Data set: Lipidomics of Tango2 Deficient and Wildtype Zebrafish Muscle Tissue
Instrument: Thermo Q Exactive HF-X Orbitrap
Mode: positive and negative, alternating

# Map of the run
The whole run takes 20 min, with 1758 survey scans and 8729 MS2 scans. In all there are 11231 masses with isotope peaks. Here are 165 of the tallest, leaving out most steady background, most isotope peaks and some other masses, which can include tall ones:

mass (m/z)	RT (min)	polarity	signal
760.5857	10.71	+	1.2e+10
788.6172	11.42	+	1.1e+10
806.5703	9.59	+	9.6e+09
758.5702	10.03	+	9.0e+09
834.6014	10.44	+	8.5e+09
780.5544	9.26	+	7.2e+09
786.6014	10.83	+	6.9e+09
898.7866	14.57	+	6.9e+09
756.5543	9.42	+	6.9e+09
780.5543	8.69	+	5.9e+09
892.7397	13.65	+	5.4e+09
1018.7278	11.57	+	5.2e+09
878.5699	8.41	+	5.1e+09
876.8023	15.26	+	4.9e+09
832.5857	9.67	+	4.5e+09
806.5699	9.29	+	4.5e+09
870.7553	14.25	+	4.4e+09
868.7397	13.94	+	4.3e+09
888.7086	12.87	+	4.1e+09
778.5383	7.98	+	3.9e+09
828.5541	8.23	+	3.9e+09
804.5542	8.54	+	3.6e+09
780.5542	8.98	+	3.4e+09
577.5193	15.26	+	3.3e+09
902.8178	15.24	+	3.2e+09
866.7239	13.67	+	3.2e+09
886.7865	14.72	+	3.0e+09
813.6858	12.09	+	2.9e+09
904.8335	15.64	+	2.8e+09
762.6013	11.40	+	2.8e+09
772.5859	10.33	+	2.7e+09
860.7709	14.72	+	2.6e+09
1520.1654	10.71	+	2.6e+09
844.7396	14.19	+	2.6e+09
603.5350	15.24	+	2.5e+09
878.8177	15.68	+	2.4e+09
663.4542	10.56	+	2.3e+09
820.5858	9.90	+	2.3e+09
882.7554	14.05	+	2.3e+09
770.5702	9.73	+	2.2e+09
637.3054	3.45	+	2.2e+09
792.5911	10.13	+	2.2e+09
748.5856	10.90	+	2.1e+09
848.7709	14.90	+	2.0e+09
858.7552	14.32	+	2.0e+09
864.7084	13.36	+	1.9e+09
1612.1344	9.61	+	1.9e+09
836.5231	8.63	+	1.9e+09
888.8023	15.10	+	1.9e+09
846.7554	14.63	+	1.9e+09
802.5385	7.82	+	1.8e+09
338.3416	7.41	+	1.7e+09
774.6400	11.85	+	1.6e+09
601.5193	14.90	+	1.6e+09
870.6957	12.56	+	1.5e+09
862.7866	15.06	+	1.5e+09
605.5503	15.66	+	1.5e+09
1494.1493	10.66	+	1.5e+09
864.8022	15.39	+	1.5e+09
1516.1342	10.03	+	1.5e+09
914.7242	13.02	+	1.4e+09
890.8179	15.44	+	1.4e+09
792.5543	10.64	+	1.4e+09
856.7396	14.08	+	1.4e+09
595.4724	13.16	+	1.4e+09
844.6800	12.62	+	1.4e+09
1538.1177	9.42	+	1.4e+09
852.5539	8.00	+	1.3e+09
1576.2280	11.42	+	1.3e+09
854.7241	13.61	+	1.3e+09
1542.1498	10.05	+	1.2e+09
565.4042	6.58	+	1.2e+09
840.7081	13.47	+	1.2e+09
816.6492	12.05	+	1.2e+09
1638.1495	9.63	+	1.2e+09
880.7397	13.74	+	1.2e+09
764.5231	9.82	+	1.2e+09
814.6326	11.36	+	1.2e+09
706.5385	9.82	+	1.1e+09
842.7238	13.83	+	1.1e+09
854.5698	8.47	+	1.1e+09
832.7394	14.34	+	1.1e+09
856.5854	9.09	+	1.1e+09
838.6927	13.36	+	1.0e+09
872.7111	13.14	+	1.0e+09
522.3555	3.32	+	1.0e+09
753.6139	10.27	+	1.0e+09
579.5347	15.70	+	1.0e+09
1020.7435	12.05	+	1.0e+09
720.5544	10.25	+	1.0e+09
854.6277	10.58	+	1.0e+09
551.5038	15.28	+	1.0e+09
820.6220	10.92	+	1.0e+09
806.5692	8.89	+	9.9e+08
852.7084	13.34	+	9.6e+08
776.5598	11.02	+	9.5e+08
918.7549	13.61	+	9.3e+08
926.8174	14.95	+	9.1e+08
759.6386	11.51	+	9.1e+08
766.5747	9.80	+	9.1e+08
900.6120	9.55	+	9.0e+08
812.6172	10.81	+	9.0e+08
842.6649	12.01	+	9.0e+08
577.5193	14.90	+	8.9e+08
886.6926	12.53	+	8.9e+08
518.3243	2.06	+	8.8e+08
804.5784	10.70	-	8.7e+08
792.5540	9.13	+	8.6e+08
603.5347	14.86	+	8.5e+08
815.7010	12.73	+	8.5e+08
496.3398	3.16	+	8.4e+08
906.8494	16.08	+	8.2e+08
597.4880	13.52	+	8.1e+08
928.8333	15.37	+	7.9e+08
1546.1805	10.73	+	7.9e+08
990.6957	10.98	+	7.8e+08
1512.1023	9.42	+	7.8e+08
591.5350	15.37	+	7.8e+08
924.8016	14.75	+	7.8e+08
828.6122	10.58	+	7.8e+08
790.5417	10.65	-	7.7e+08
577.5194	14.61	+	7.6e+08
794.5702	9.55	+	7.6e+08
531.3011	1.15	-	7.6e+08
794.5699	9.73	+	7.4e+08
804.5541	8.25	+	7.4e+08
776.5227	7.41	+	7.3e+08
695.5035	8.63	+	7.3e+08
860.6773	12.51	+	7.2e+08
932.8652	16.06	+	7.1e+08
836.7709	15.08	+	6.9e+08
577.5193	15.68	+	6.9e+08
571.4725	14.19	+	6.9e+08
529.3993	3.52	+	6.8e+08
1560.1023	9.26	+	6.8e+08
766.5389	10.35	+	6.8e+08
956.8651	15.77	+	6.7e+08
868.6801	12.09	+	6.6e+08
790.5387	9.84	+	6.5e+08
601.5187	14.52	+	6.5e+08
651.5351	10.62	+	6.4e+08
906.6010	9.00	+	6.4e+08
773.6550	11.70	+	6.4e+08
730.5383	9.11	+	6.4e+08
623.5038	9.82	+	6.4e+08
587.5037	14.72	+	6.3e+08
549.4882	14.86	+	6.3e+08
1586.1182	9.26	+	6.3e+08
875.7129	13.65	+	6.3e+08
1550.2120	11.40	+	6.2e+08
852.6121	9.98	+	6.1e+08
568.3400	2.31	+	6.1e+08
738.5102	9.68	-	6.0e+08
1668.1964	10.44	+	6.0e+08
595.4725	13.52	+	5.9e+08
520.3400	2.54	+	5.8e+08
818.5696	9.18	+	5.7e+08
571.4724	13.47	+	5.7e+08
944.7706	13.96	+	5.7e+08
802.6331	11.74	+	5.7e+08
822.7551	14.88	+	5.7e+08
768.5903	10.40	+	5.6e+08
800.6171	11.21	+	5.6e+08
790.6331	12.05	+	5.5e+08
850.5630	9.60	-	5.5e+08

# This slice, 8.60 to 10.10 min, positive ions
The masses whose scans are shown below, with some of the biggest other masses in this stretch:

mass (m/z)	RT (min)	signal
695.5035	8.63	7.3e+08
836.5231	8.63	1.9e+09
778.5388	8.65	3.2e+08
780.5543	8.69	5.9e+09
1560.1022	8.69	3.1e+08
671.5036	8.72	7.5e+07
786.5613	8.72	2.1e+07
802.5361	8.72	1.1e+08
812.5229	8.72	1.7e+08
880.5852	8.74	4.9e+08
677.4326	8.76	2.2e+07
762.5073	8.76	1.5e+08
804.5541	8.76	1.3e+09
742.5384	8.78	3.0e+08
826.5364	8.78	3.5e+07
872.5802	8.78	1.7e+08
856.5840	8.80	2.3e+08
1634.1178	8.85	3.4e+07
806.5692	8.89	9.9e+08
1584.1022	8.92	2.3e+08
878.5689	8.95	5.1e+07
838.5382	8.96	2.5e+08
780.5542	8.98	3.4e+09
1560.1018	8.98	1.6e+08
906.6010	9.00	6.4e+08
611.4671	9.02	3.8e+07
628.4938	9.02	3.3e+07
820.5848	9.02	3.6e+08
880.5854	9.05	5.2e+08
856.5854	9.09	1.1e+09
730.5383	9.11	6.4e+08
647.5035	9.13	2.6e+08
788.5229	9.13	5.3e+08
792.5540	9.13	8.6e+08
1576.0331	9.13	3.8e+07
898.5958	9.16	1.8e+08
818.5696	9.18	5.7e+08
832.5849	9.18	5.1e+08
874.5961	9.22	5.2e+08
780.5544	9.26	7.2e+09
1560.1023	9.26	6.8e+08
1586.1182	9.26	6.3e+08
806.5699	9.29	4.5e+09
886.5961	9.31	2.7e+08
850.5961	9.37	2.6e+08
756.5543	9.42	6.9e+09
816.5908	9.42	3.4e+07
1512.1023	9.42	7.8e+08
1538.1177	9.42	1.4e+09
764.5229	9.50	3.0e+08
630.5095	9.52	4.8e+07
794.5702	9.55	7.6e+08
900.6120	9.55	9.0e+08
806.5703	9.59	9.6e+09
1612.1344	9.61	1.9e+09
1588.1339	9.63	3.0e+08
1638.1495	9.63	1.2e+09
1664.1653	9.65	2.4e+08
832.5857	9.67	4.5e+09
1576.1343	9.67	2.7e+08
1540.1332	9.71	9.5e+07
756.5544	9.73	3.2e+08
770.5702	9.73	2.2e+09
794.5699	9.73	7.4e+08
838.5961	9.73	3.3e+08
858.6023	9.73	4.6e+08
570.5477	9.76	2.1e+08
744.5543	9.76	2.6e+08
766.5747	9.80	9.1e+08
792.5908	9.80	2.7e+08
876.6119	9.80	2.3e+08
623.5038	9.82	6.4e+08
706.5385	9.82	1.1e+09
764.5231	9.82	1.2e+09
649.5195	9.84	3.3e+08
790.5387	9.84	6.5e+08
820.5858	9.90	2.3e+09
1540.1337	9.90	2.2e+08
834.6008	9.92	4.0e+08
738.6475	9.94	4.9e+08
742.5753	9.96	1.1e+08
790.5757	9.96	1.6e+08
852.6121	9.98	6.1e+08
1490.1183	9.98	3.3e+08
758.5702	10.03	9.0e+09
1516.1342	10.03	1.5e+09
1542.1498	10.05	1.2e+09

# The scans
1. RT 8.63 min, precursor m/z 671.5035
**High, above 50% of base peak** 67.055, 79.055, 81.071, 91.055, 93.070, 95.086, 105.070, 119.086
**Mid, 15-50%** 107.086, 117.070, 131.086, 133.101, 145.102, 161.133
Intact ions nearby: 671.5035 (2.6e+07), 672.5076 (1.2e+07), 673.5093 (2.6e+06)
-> Best ion formula, uncertain: C45H67O4+.
Peak assignments: m/z 161.133 C12H17+; m/z 145.102 C11H13+; m/z 133.101 C10H13+; m/z 131.086 C10H11+; m/z 119.086 C9H11+; m/z 117.070 C9H9+; m/z 107.086 C8H11+; m/z 105.070 C8H9+; m/z 95.086 C7H11+; m/z 93.070 C7H9+; m/z 91.055 C7H7+; m/z 81.071 C6H9+; m/z 79.055 C6H7+; m/z 67.055 C5H7+

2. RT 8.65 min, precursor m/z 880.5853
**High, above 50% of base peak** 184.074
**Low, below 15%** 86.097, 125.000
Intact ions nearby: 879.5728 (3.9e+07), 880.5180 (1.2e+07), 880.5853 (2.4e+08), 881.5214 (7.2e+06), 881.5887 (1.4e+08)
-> Best ion formula, uncertain: C52H83NO8P+.
Peak assignments: m/z 184.074 C5H15NO4P+; m/z 86.097 C5H12N+

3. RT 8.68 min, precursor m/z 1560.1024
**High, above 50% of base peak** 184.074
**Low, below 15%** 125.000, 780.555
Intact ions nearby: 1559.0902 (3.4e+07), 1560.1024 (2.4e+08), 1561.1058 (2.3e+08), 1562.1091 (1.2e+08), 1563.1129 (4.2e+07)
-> Probably PC 36:5, C44H78NO8P, as [2M+H]+. Another ion of the same compound would help confirm this.
Peak assignments: m/z 184.074 C5H15NO4P+

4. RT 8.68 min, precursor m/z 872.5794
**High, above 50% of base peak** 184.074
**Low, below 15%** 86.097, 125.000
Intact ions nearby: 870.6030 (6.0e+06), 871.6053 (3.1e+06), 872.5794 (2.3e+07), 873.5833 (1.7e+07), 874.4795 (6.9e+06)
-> Probably PC 42:9;O, C50H82NO9P, as [M+H]+.
Peak assignments: m/z 184.074 C5H15NO4P+; m/z 86.097 C5H12N+

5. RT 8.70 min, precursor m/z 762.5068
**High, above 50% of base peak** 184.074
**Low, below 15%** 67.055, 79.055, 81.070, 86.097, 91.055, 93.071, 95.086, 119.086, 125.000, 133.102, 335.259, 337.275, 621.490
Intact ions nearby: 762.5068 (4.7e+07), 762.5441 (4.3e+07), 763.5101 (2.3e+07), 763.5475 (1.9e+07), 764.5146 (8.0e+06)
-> Best ion formula, uncertain: C41H74NNaO8P+.
Peak assignments: m/z 86.097 C5H12N+

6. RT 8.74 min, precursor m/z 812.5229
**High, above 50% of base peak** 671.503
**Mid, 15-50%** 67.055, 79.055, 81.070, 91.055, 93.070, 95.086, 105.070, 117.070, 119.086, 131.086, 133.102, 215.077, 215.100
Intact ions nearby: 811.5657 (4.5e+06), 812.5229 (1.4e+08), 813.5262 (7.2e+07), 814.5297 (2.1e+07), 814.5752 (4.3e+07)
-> Composition C47H75NO8P+; not identified further. Class: Glycerophospholipids.
Peak assignments: m/z 133.102 C10H13+; m/z 131.086 C10H11+; m/z 119.086 C9H11+; m/z 117.070 C9H9+; m/z 105.070 C8H9+; m/z 95.086 C7H11+; m/z 93.070 C7H9+; m/z 91.055 C7H7+; m/z 81.070 C6H9+; m/z 79.055 C6H7+; m/z 67.055 C5H7+

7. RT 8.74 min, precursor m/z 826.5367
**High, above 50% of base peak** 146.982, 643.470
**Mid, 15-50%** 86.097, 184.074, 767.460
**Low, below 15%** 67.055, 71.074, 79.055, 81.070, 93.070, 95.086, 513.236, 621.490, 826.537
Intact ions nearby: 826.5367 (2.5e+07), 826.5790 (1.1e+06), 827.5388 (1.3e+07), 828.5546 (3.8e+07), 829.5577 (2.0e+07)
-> Likely formula C46H78NO8P ([M+Na]+, ion C46H78NNaO8P+). Class: Glycerophospholipids.
Peak assignments: m/z 826.537 precursor; m/z 146.982 C2H5NaO4P+; m/z 95.086 C7H11+; m/z 86.097 C5H12N+; m/z 67.055 C5H7+

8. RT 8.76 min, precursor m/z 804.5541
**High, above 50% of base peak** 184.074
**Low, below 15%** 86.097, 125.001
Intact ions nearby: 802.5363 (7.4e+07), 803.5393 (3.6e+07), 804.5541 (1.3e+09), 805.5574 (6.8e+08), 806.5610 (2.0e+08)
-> Elutes with scan 7, and together they fit one molecule, C46H78NO8P, as [M+Na]+ there and [M+H]+ here. phosphatidylcholine; PC 38:7; C46H78NO8P; [M+H]+.
Peak assignments: m/z 184.074 C5H15NO4P+; m/z 86.097 C5H12N+

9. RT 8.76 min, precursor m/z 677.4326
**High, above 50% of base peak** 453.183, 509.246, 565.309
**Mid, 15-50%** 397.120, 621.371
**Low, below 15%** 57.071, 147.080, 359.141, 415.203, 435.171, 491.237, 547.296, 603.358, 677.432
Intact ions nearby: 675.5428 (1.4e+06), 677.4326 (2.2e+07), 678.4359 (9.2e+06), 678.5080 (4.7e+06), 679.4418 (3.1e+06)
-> Precursor loses C4H8 to 621.371. Low-mass fragments fit 57.071 C4H9+. Tentative formulas, best first: C44H57N2O4+, score 0.12. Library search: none.

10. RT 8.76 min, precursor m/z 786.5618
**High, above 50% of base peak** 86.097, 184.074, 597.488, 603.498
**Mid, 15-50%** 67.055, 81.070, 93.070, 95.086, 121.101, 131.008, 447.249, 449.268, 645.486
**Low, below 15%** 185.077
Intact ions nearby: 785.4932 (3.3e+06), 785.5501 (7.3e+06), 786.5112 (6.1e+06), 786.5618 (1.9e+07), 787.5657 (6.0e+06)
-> Low-mass fragments fit 121.101 C9H13+, 95.086 C7H11+, 93.070 C7H9+, 86.097 C5H12N+, 81.070 C6H9+, 67.055 C5H7+. Formula: undetermined. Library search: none.

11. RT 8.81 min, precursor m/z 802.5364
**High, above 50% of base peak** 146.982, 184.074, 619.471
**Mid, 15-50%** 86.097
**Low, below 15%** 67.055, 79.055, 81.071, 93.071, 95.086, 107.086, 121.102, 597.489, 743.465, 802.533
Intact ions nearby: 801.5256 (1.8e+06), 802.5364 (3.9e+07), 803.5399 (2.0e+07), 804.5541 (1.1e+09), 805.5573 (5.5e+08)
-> Comes out with scan 3, and the two masses fit one molecule, C44H78NO8P, as [2M+H]+ there and [M+Na]+ here. The ion is then C44H78NNaO8P+.
Peak assignments: m/z 802.533 precursor; m/z 743.465 C41H69NaO8P+; m/z 146.982 C2H5NaO4P+; m/z 95.086 C7H11+; m/z 93.071 C7H9+; m/z 86.097 C5H12N+; m/z 81.071 C6H9+; m/z 67.055 C5H7+

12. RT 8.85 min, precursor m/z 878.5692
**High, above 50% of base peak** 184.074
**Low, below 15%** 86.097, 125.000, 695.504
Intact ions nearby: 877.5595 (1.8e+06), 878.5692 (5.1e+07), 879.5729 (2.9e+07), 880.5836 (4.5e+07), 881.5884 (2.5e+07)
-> Probably PC 44:12, C52H80NO8P, as [M+H]+.
Peak assignments: m/z 184.074 C5H15NO4P+; m/z 86.097 C5H12N+

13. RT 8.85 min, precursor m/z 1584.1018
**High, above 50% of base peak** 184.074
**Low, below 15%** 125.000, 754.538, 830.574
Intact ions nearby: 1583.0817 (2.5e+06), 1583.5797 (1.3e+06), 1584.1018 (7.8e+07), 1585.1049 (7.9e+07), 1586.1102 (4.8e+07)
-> Best ion formula, uncertain: C90H157N2O16P2+.
Peak assignments: m/z 184.074 C5H15NO4P+

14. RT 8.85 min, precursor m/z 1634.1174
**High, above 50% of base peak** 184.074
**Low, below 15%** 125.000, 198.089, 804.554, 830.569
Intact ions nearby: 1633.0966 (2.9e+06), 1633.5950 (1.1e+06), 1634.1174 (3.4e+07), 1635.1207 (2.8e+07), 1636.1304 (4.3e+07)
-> Tentatively the lipid PC 38:6 (C46H80NO8P, [2M+Na]+). Another ion of the same compound would help confirm this.

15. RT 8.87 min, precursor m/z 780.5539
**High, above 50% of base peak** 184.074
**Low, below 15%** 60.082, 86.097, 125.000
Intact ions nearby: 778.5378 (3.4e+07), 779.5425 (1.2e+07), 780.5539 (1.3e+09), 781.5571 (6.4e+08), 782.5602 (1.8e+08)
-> [M+H]+ of PC 36:5, C44H78NO8P (rule-based lipid annotation).
Peak assignments: m/z 184.074 C5H15NO4P+; m/z 86.097 C5H12N+

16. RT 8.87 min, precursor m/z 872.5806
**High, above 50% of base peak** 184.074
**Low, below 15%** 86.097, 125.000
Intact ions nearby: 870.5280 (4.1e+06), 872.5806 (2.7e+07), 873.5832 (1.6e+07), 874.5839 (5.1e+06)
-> Probably PC 42:9;O, C50H82NO9P, as [M+H]+.
Peak assignments: m/z 184.074 C5H15NO4P+; m/z 86.097 C5H12N+

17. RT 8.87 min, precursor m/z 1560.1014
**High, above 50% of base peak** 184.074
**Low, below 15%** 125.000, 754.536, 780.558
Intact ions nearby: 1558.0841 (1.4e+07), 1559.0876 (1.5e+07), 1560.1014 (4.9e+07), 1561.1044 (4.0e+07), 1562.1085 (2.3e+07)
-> Comes out with scan 15, and together they fit one molecule, C44H78NO8P, as [M+H]+ there and [2M+H]+ here. Lipid PC 36:5 (C44H78NO8P, [2M+H]+); chains and positions are not fixed. Another ion of the same compound would help confirm this.
Peak assignments: m/z 184.074 C5H15NO4P+; m/z 125.000 C2H6O4P+

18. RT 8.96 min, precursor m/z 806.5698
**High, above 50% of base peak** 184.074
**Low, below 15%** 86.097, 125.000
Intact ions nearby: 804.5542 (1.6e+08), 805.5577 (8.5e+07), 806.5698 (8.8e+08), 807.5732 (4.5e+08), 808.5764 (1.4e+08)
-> Elutes with scan 14, and the two masses fit one molecule, C46H80NO8P, as [2M+Na]+ there and [M+H]+ here. Lipid: PC 38:6 (C46H80NO8P, [M+H]+).
Peak assignments: m/z 184.074 C5H15NO4P+; m/z 86.097 C5H12N+

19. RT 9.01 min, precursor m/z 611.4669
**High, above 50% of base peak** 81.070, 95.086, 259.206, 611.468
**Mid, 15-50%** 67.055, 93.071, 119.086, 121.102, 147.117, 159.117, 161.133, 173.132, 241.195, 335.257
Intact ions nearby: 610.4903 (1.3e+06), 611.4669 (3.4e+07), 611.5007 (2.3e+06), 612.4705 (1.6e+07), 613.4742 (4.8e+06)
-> Best ion formula, uncertain: C39H63O5+.
Peak assignments: m/z 611.468 precursor; m/z 259.206 C18H27O+; m/z 173.132 C13H17+; m/z 161.133 C12H17+; m/z 159.117 C12H15+; m/z 147.117 C11H15+; m/z 121.102 C9H13+; m/z 119.086 C9H11+; m/z 95.086 C7H11+; m/z 93.071 C7H9+; m/z 81.070 C6H9+; m/z 67.055 C5H7+

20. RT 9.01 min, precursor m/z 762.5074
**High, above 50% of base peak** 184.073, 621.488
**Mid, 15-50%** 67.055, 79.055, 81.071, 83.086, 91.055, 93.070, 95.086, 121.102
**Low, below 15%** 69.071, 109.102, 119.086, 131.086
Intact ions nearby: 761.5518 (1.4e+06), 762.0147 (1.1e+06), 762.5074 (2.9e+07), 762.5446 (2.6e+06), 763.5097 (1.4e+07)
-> Composition C43H73NO8P+; not identified further. Class: Glycerophospholipids.
Peak assignments: m/z 184.073 C5H15NO4P+; m/z 131.086 C10H11+; m/z 121.102 C9H13+; m/z 119.086 C9H11+; m/z 109.102 C8H13+; m/z 95.086 C7H11+; m/z 93.070 C7H9+; m/z 91.055 C7H7+; m/z 83.086 C6H11+; m/z 81.071 C6H9+; m/z 79.055 C6H7+; m/z 69.071 C5H9+; m/z 67.055 C5H7+

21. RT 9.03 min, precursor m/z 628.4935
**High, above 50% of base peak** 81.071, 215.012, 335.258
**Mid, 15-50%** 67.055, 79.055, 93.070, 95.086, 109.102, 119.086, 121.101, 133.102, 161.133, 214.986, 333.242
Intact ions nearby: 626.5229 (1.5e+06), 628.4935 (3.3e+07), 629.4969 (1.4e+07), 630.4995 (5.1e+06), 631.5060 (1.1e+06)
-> Likely formula C39H62O5 ([M+NH4]+, ion C39H66NO5+). Class: Glycerolipids.
Peak assignments: m/z 335.258 C21H35O3+; m/z 161.133 C12H17+; m/z 133.102 C10H13+; m/z 121.101 C9H13+; m/z 119.086 C9H11+; m/z 109.102 C8H13+; m/z 95.086 C7H11+; m/z 93.070 C7H9+; m/z 81.071 C6H9+; m/z 79.055 C6H7+; m/z 67.055 C5H7+

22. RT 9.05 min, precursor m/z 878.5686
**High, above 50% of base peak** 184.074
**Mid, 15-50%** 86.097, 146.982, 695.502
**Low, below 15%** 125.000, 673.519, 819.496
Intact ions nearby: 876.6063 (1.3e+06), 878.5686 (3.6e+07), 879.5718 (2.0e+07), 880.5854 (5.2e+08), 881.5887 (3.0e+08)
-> Probably PC 44:12, C52H80NO8P, as [M+H]+. This scan alone may not settle the call.
Peak assignments: m/z 695.502 C40H72O7P+; m/z 184.074 C5H15NO4P+; m/z 86.097 C5H12N+

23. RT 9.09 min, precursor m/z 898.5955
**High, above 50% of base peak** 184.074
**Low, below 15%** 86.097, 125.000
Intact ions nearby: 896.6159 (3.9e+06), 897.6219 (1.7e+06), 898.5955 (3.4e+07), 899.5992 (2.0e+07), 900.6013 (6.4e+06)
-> Probably PC 44:10;O, C52H84NO9P, as [M+H]+.
Peak assignments: m/z 184.074 C5H15NO4P+; m/z 86.097 C5H12N+

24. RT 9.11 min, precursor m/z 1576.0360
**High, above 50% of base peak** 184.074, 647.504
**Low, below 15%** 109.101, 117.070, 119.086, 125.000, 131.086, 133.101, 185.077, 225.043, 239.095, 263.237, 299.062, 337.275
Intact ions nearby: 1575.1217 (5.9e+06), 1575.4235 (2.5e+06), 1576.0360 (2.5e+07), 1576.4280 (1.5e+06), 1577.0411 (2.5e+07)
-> Best ion formula, uncertain: C90H149N2O16P2+. Another ion of the same compound would help confirm this. Much of the strong signal is not assigned to this ion.

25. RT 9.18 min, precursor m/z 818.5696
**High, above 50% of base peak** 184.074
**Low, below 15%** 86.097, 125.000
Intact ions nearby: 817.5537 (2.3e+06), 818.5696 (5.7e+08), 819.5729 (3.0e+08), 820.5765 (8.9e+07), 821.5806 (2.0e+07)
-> Best ion formula, uncertain: C45H82NNaO8P+. Another ion of the same compound would help confirm this.
Peak assignments: m/z 86.097 C5H12N+

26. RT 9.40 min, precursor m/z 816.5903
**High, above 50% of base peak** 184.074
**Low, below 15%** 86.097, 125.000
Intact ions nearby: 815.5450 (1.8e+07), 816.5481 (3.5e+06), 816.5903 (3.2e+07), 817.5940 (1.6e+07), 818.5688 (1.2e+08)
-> Best ion formula, uncertain: C46H84NNaO7P+. Class: Glycerophospholipids.
Peak assignments: m/z 86.097 C5H12N+

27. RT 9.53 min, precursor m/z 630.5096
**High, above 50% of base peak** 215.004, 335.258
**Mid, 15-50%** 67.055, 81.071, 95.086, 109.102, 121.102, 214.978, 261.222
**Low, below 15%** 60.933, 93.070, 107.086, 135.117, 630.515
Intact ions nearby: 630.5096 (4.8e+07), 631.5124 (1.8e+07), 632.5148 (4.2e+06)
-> Level 3: DG 18:3_18:3 | C39H64O5 | [M+NH4]+.
Peak assignments: m/z 630.515 precursor; m/z 261.222 C18H29O+; m/z 135.117 C10H15+; m/z 121.102 C9H13+; m/z 109.102 C8H13+; m/z 107.086 C8H11+; m/z 95.086 C7H11+; m/z 93.070 C7H9+; m/z 81.071 C6H9+; m/z 67.055 C5H7+

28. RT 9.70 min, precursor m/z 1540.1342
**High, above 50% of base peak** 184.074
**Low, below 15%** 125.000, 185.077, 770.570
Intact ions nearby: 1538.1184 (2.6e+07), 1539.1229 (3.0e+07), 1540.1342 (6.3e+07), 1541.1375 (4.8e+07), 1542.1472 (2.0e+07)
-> Best ion formula, uncertain: C86H161N2O16P2+.
Peak assignments: m/z 184.074 C5H15NO4P+

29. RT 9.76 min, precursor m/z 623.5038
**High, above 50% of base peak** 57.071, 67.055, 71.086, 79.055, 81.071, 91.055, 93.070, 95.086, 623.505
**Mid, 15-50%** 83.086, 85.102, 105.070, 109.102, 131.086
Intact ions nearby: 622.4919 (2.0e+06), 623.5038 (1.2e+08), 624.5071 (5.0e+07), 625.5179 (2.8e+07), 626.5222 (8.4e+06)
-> Best ion formula, uncertain: C41H67O4+.
Peak assignments: m/z 623.505 precursor; m/z 131.086 C10H11+; m/z 109.102 C8H13+; m/z 105.070 C8H9+; m/z 95.086 C7H11+; m/z 93.070 C7H9+; m/z 91.055 C7H7+; m/z 85.102 C6H13+; m/z 83.086 C6H11+; m/z 81.071 C6H9+; m/z 79.055 C6H7+; m/z 71.086 C5H11+; m/z 67.055 C5H7+; m/z 57.071 C4H9+

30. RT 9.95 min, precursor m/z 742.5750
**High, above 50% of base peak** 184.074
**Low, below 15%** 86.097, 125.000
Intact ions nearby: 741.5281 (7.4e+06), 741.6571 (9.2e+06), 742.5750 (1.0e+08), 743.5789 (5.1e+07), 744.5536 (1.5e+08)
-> Lipid: PC O-34:3 (C42H80NO7P, [M+H]+).
Peak assignments: m/z 184.074 C5H15NO4P+; m/z 86.097 C5H12N+

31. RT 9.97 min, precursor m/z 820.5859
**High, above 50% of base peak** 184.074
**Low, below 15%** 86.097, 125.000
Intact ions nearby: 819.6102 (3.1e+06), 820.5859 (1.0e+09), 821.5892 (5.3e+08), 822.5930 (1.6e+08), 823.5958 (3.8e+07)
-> Composition C47H83NO8P+; not identified further. Class: Glycerophospholipids.
Peak assignments: m/z 184.074 C5H15NO4P+; m/z 86.097 C5H12N+

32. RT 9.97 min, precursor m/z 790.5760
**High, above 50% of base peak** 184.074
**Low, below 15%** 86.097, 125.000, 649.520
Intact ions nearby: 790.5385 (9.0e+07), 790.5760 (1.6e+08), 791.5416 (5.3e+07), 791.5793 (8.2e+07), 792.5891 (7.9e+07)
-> ether phosphatidylcholine; PC O-38:7; C46H80NO7P; [M+H]+.
Peak assignments: m/z 184.074 C5H15NO4P+; m/z 86.097 C5H12N+

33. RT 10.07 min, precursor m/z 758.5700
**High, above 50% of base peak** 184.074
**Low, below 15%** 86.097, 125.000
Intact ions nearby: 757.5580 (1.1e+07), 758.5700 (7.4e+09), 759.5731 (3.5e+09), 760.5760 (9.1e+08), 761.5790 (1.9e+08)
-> Fragments are those of a phosphatidylcholine. Mass fits PC 34:2, C42H80NO8P, as [M+H]+.
Peak assignments: m/z 184.074 C5H15NO4P+; m/z 86.097 C5H12N+

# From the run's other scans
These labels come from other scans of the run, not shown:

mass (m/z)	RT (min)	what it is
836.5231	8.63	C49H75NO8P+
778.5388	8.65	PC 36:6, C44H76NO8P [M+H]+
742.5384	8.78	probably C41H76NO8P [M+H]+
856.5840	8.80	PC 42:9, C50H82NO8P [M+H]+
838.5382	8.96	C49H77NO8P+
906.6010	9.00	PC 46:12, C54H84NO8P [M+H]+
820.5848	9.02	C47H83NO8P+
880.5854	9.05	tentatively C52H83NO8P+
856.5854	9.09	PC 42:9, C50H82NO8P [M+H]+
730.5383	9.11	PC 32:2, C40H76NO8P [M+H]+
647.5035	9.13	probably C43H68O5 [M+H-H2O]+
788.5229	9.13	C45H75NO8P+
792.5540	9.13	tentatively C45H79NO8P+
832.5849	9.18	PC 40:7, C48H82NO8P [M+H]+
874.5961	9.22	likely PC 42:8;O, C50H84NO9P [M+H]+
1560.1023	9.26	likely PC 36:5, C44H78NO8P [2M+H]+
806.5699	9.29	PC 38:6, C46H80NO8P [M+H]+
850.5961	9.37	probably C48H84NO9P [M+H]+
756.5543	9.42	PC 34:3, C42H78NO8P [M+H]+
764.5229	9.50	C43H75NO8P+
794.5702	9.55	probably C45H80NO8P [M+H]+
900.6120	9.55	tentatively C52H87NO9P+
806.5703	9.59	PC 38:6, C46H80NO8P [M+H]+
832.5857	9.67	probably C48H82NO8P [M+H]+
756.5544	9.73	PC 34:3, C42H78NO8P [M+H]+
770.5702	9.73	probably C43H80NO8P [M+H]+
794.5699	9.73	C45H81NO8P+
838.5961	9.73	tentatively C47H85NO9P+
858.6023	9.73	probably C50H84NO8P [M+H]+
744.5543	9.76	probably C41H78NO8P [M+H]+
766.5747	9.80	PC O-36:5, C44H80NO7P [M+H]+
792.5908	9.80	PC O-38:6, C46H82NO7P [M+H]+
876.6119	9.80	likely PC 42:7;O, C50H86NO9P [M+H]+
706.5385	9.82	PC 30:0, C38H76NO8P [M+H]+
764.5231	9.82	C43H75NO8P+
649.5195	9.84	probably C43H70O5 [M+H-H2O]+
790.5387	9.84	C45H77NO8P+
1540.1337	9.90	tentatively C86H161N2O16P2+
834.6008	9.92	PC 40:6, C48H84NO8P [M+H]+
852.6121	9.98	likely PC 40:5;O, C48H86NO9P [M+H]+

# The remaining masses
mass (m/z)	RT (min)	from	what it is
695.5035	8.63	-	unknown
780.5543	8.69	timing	probably [M+H]+ of the molecule that gives 1560.1022 (likely PC 36:5)
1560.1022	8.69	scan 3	likely PC 36:5, C44H78NO8P [2M+H]+
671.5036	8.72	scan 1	tentatively C45H67O4+
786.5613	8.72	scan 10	unknown
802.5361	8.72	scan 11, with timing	probably [M+Na]+ of the molecule that gives 1560.1022 (likely PC 36:5)
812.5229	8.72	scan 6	C47H75NO8P+
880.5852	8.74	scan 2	tentatively C52H83NO8P+
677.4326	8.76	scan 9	unknown
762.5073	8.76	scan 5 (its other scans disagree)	tentatively C41H74NNaO8P+
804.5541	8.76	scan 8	PC 38:7, C46H78NO8P [M+H]+
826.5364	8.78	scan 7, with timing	probably [M+Na]+ of the molecule that gives 804.5541 (PC 38:7)
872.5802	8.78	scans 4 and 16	likely PC 42:9;O, C50H82NO9P [M+H]+
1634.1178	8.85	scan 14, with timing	probably [2M+Na]+ of the molecule that gives 806.5692 (PC 38:6)
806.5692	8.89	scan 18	PC 38:6, C46H80NO8P [M+H]+
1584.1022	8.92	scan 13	tentatively C90H157N2O16P2+
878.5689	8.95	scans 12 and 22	likely PC 44:12, C52H80NO8P [M+H]+
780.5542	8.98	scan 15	PC 36:5, C44H78NO8P [M+H]+
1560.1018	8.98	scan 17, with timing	probably [2M+H]+ of the molecule that gives 780.5542 (PC 36:5)
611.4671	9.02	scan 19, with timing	probably [M+H]+ of the molecule that gives 628.4938 (C39H62O5)
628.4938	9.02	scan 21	probably C39H62O5 [M+NH4]+
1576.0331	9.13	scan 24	tentatively C90H149N2O16P2+ (the spectrum may be mixed)
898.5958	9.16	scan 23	likely PC 44:10;O, C52H84NO9P [M+H]+
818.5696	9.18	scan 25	tentatively C45H82NNaO8P+
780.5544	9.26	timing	probably [M+H]+ of the molecule that gives 1560.1023 (likely PC 36:5)
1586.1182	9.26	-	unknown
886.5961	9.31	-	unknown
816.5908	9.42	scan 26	tentatively C46H84NNaO7P+
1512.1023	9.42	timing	probably [2M+H]+ of the molecule that gives 756.5543 (PC 34:3)
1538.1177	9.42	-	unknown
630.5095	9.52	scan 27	DG 18:3_18:3, C39H64O5 [M+NH4]+
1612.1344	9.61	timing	probably [2M+H]+ of the molecule that gives 806.5703 (PC 38:6)
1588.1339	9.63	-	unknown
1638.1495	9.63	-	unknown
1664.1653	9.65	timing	probably [2M+H]+ of the molecule that gives 832.5857 (C48H82NO8P)
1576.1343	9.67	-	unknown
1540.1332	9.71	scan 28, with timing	probably [2M+H]+ of the molecule that gives 770.5702 (C43H80NO8P)
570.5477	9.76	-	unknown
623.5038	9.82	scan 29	tentatively C41H67O4+
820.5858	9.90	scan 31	C47H83NO8P+
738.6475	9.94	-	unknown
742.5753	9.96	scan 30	PC O-34:3, C42H80NO7P [M+H]+
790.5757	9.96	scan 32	PC O-38:7, C46H80NO7P [M+H]+
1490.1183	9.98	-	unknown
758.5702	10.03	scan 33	PC 34:2, C42H80NO8P [M+H]+
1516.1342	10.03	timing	probably [2M+H]+ of the molecule that gives 758.5702 (PC 34:2)
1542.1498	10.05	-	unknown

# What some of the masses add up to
- At 8.69 min, 3 masses probably come from one molecule, likely PC 36:5 (C44H78NO8P): 1560.1022 [2M+H]+, 780.5543 [M+H]+ and 802.5361 [M+Na]+.
- At 8.76 min, 2 masses probably come from one molecule, PC 38:7 (C46H78NO8P): 804.5541 [M+H]+ and 826.5364 [M+Na]+.
- At 8.89 min, 2 masses probably come from one molecule, PC 38:6 (C46H80NO8P): 806.5692 [M+H]+ and 1634.1178 [2M+Na]+.
- At 8.98 min, 2 masses probably come from one molecule, PC 36:5 (C44H78NO8P): 780.5542 [M+H]+ and 1560.1018 [2M+H]+.
- At 9.02 min, 2 masses probably come from one molecule, C39H62O5: 628.4938 [M+NH4]+ and 611.4671 [M+H]+.
- At 9.26 min, 2 masses probably come from one molecule, likely PC 36:5 (C44H78NO8P): 1560.1023 [2M+H]+ and 780.5544 [M+H]+.
- At 9.42 min, 2 masses probably come from one molecule, PC 34:3 (C42H78NO8P): 756.5543 [M+H]+ and 1512.1023 [2M+H]+.
- At 9.59 min, 2 masses probably come from one molecule, PC 38:6 (C46H80NO8P): 806.5703 [M+H]+ and 1612.1344 [2M+H]+.
- At 9.67 min, 2 masses probably come from one molecule, C48H82NO8P: 832.5857 [M+H]+ and 1664.1653 [2M+H]+.
- At 9.73 min, 2 masses probably come from one molecule, C43H80NO8P: 770.5702 [M+H]+ and 1540.1332 [2M+H]+.
- At 10.03 min, 2 masses probably come from one molecule, PC 34:2 (C42H80NO8P): 758.5702 [M+H]+ and 1516.1342 [2M+H]+.